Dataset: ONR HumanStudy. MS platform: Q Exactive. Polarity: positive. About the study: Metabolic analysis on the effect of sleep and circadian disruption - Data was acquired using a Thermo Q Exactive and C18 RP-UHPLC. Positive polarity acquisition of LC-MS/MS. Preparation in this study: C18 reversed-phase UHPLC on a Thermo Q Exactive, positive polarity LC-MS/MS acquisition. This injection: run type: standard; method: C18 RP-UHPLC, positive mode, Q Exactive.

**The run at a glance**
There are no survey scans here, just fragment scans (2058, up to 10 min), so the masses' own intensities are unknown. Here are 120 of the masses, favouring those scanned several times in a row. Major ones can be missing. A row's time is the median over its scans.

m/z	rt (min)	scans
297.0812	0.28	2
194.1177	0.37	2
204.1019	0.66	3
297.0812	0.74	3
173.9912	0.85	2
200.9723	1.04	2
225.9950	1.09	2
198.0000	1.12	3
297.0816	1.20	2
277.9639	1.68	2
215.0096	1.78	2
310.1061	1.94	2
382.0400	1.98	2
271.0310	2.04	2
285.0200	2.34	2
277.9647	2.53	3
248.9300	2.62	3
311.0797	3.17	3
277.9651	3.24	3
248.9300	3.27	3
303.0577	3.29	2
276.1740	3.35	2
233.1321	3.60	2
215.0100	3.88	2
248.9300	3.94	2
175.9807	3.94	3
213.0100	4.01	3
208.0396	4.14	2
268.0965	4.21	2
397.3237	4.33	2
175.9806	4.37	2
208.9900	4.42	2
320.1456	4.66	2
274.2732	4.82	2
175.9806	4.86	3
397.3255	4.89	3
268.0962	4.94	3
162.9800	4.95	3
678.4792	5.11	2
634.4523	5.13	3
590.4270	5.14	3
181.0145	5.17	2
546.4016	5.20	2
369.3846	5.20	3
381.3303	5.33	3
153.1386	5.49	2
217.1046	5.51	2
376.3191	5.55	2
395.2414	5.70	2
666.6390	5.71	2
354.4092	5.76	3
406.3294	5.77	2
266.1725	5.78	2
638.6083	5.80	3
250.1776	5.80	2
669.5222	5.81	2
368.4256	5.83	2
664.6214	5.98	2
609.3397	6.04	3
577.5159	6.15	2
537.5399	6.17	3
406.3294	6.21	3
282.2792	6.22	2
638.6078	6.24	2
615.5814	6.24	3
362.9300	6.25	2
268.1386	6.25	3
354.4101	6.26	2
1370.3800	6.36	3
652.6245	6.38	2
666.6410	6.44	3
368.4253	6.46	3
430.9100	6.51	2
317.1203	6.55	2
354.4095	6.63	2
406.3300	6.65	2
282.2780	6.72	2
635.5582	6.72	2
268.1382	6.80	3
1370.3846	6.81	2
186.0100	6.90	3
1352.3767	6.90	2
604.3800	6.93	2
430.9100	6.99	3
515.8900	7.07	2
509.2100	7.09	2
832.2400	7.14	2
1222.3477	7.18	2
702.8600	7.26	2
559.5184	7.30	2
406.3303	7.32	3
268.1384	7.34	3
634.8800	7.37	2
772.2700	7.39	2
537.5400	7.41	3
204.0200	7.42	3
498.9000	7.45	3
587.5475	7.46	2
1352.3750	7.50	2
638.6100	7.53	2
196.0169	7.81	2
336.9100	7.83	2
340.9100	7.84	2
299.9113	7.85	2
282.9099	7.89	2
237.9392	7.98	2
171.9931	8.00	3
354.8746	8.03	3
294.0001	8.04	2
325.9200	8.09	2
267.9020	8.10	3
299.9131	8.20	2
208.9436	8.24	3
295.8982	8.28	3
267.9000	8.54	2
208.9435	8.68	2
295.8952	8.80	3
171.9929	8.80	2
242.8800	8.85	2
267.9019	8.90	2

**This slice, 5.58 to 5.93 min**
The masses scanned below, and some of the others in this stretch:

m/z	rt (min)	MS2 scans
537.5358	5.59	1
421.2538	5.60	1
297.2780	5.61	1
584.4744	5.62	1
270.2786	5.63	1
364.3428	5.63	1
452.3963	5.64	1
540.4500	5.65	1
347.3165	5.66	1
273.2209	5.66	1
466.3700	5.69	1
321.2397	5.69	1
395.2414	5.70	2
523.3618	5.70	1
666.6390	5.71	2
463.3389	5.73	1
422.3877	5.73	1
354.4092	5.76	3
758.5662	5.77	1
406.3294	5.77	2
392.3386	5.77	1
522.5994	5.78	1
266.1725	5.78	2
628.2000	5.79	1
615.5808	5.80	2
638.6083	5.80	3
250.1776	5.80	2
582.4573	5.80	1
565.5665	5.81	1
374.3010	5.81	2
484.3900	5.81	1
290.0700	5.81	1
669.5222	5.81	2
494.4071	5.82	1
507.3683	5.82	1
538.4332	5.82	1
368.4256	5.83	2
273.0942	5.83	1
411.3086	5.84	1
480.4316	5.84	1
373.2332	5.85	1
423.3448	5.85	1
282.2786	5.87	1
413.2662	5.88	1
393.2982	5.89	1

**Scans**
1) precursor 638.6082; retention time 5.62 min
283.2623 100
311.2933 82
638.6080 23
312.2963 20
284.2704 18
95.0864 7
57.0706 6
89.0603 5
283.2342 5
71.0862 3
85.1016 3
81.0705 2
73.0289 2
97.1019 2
Ion formula C40H80NO4+; adduct and structure open.
Assigned peaks:
57.0706 C4H9+
95.0864 C7H11+
283.2623 C18H35O2+
311.2933 C20H39O2+
638.6080 C40H80NO4+ precursor

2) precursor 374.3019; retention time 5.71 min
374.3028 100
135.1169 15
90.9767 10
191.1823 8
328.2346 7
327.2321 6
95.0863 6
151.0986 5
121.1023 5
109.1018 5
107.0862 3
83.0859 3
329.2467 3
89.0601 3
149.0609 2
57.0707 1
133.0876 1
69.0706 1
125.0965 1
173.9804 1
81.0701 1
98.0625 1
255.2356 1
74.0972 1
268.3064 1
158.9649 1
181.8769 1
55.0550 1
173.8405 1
Mass differences fit C2H7N to 329.2467.

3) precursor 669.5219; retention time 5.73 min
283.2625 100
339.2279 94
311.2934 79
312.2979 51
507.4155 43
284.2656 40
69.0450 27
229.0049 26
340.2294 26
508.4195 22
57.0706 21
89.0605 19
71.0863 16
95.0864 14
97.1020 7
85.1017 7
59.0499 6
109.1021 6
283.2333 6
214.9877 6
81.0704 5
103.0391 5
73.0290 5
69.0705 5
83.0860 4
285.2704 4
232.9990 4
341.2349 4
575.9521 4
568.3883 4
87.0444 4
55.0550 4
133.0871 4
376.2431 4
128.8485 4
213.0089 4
No annotation.

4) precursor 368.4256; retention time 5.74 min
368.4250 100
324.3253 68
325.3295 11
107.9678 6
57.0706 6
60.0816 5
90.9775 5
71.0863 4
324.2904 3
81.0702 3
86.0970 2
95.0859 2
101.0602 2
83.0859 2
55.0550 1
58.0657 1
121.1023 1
No annotation.

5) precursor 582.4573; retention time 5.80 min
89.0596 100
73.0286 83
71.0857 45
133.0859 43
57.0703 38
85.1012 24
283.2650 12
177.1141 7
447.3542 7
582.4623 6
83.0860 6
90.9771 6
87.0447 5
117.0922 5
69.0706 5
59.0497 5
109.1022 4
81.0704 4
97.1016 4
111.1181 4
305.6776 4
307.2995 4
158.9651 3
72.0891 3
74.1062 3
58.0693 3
Ion C30H64NO9+, likely [M+NH4]+ of C30H60O9; structure open.
Assigned peaks:
57.0703 C4H9+
59.0497 C3H7O+
69.0706 C5H9+
71.0857 C5H11+
73.0286 C3H5O2+
81.0704 C6H9+
83.0860 C6H11+
85.1012 C6H13+
87.0447 C4H7O2+
89.0596 C4H9O2+
97.1016 C7H13+
109.1022 C8H13+
133.0859 C6H13O3+
283.2650 C18H35O2+
582.4623 C30H64NO9+ precursor

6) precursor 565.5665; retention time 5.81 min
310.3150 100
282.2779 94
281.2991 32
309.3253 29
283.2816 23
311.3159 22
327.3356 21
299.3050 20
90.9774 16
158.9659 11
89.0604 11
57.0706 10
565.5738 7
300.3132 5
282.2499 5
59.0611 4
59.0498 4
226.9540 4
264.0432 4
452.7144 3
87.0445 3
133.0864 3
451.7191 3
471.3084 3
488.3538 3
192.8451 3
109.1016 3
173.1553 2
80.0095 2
Ion formula C36H73N2O2+; adduct and structure open.

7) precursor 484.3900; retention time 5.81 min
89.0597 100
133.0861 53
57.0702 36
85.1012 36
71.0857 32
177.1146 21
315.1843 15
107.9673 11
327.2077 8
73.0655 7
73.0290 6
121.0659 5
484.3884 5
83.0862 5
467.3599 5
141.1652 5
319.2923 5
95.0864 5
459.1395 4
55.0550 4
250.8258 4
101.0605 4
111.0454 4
Not annotated.

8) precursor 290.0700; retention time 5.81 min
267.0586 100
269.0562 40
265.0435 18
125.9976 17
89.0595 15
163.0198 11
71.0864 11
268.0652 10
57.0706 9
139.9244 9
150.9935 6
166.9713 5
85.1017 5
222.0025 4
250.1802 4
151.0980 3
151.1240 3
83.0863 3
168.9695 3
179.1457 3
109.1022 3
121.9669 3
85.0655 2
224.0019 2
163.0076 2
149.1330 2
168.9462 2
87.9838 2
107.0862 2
Unknown.

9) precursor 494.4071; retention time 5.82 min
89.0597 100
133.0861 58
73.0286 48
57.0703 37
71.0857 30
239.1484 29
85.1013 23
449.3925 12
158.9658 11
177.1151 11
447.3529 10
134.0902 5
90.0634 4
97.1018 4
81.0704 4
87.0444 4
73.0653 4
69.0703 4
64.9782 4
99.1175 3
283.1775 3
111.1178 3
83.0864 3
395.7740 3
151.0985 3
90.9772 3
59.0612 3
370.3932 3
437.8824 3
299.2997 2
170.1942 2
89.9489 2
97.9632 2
Ion C26H56NO7+, likely [M+NH4]+ of C26H52O7; structure open. Class: Carboxylic acids and derivatives.
Assigned peaks:
57.0703 C4H9+
71.0857 C5H11+
73.0286 C3H5O2+
85.1013 C6H13+
239.1484 C10H23O6+
Chance of each structure for C26H52O7 [M+NH4]+:
CCCCCCCCCCCCCCCOCCOCCOCCOCCOCCOC=O (in silico) 9%
CCCCCCCCCCCCCCCC(=O)OCCOCCOCCOCCOCCO 5%
other 86%

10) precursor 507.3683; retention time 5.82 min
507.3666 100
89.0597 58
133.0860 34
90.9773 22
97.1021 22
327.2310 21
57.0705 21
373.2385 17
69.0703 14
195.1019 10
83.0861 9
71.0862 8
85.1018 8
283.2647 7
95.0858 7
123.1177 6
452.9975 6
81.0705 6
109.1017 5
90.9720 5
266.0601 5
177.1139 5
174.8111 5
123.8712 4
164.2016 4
Best ion formula, uncertain: C28H52NaO6+.
Assigned peaks:
57.0705 C4H9+
69.0703 C5H9+
71.0862 C5H11+
81.0705 C6H9+
83.0861 C6H11+
85.1018 C6H13+
95.0858 C7H11+
97.1021 C7H13+
109.1017 C8H13+
123.1177 C9H15+
195.1019 C11H15O3+
283.2647 C18H35O2+
507.3666 C28H52NaO6+ precursor

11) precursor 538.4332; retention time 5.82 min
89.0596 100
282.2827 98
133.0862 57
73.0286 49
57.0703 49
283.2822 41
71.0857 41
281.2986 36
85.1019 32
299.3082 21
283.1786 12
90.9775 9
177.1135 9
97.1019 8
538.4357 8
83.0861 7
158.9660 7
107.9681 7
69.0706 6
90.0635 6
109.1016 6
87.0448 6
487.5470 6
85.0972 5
Ion C28H60NO8+, likely [M+NH4]+ of C28H56O8; structure open.
Assigned peaks:
57.0703 C4H9+
69.0706 C5H9+
71.0857 C5H11+
73.0286 C3H5O2+
83.0861 C6H11+
85.1019 C6H13+
87.0448 C4H7O2+
97.1019 C7H13+
109.1016 C8H13+
283.1786 C15H25NO4+•
538.4357 C28H60NO8+ precursor
Chance of each structure for C28H56O8 [M+NH4]+:
CCCCCCCCCCCCCCCC(=O)OCCOCCOCCOCCOCCOCCO 15%
other 85%

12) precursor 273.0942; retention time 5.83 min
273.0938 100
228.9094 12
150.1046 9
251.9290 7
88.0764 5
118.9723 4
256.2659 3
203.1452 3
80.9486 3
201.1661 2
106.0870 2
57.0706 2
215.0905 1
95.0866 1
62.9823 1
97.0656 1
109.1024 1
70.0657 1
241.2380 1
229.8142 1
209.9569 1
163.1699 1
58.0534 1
No confident match or formula.

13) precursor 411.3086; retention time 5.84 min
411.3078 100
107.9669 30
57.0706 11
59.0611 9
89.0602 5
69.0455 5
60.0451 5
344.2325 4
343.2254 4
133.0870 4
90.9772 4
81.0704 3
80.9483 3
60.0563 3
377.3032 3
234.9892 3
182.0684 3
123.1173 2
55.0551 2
Best ion formula, uncertain: C24H43O5+. A better scan would help confirm this.

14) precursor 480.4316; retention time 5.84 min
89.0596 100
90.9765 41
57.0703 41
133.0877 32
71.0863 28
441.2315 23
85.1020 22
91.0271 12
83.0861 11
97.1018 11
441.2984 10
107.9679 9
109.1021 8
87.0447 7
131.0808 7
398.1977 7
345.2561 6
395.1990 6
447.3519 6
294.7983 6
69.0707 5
Unassigned.

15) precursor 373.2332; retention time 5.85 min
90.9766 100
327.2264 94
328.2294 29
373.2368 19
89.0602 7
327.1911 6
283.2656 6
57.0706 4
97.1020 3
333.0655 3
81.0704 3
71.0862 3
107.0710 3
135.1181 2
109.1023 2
Best ion formula, uncertain: C21H34NaO4+. Possibly formed in the source. Much of the strong signal is not assigned to this ion.

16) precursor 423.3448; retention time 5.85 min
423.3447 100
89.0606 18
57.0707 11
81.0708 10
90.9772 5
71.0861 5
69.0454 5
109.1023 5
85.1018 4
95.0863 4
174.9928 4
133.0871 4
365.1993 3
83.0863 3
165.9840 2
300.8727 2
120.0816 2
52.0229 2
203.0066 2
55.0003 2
Unknown.

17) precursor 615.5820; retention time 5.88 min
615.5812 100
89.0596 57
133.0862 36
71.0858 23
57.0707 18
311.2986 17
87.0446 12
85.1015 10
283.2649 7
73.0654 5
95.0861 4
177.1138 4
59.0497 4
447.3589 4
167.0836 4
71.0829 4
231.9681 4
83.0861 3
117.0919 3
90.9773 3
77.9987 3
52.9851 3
Best ion formula, uncertain: C38H76N2NaO2+. Another ion of the same compound would help confirm this.
Assigned peaks:
57.0707 C4H9+
59.0497 C3H7O+
71.0858 C5H11+
73.0654 C4H9O+
83.0861 C6H11+
85.1015 C6H13+
87.0446 C4H7O2+
95.0861 C7H11+
117.0919 C6H13O2+
283.2649 C18H35O2+
615.5812 C38H76N2NaO2+ precursor

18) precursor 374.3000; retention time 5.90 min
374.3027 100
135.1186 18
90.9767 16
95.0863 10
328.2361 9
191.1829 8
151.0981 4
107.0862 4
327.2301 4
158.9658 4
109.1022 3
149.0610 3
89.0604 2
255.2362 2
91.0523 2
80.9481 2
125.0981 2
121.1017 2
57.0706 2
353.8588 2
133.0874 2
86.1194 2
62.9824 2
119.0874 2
Not annotated.

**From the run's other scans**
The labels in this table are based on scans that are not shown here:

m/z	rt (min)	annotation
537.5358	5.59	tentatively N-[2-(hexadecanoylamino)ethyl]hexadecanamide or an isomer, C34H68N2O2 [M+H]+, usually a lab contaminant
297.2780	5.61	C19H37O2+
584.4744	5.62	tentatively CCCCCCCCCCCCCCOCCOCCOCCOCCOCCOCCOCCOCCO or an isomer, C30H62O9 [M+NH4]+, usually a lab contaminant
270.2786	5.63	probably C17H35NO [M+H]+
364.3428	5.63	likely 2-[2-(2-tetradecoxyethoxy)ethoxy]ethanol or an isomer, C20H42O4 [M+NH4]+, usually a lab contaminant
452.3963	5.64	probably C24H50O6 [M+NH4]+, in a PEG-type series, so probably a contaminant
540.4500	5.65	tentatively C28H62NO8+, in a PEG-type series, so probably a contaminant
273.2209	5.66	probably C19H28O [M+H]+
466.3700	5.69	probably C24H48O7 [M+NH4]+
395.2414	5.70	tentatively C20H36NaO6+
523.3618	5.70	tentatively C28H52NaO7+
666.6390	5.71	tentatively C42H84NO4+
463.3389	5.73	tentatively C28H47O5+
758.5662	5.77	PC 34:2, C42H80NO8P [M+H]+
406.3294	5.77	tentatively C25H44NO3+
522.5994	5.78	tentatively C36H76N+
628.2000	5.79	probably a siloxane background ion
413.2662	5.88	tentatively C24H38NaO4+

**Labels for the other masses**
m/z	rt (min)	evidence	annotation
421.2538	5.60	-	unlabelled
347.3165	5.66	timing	probably [M+H]+ of the molecule that gives 364.3428 (likely 2-[2-(2-tetradecoxyethoxy)ethoxy]ethanol or an isomer), usually a lab contaminant
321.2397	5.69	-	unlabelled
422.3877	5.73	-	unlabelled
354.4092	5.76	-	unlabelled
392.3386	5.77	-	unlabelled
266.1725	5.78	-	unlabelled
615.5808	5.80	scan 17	tentatively C38H76N2NaO2+
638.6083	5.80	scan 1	C40H80NO4+
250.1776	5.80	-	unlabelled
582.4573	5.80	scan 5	probably C30H60O9 [M+NH4]+
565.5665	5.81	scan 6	probably C36H73N2O2+
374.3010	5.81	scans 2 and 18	unlabelled
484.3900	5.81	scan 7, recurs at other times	unlabelled (perhaps background, or a peak's tail)
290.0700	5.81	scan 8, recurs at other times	unlabelled (perhaps background, or a peak's tail)
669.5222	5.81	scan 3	unlabelled
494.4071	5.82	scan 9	probably C26H52O7 [M+NH4]+
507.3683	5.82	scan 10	tentatively C28H52NaO6+
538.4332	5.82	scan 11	probably C28H56O8 [M+NH4]+
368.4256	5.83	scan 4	unlabelled
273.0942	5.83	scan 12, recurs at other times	unlabelled (perhaps background, or a peak's tail)
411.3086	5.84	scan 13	tentatively C24H43O5+
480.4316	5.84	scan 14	unlabelled
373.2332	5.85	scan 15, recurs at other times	tentatively C21H34NaO4+ (the spectrum may be mixed) (perhaps background, or a peak's tail)
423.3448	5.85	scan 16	unlabelled
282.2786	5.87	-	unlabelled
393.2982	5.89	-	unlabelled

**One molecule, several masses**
- At 5.63 min, 2 masses probably come from one molecule, likely 2-[2-(2-tetradecoxyethoxy)ethoxy]ethanol or an isomer (C20H42O4), usually a lab contaminant: 364.3428 [M+NH4]+ and 347.3165 [M+H]+.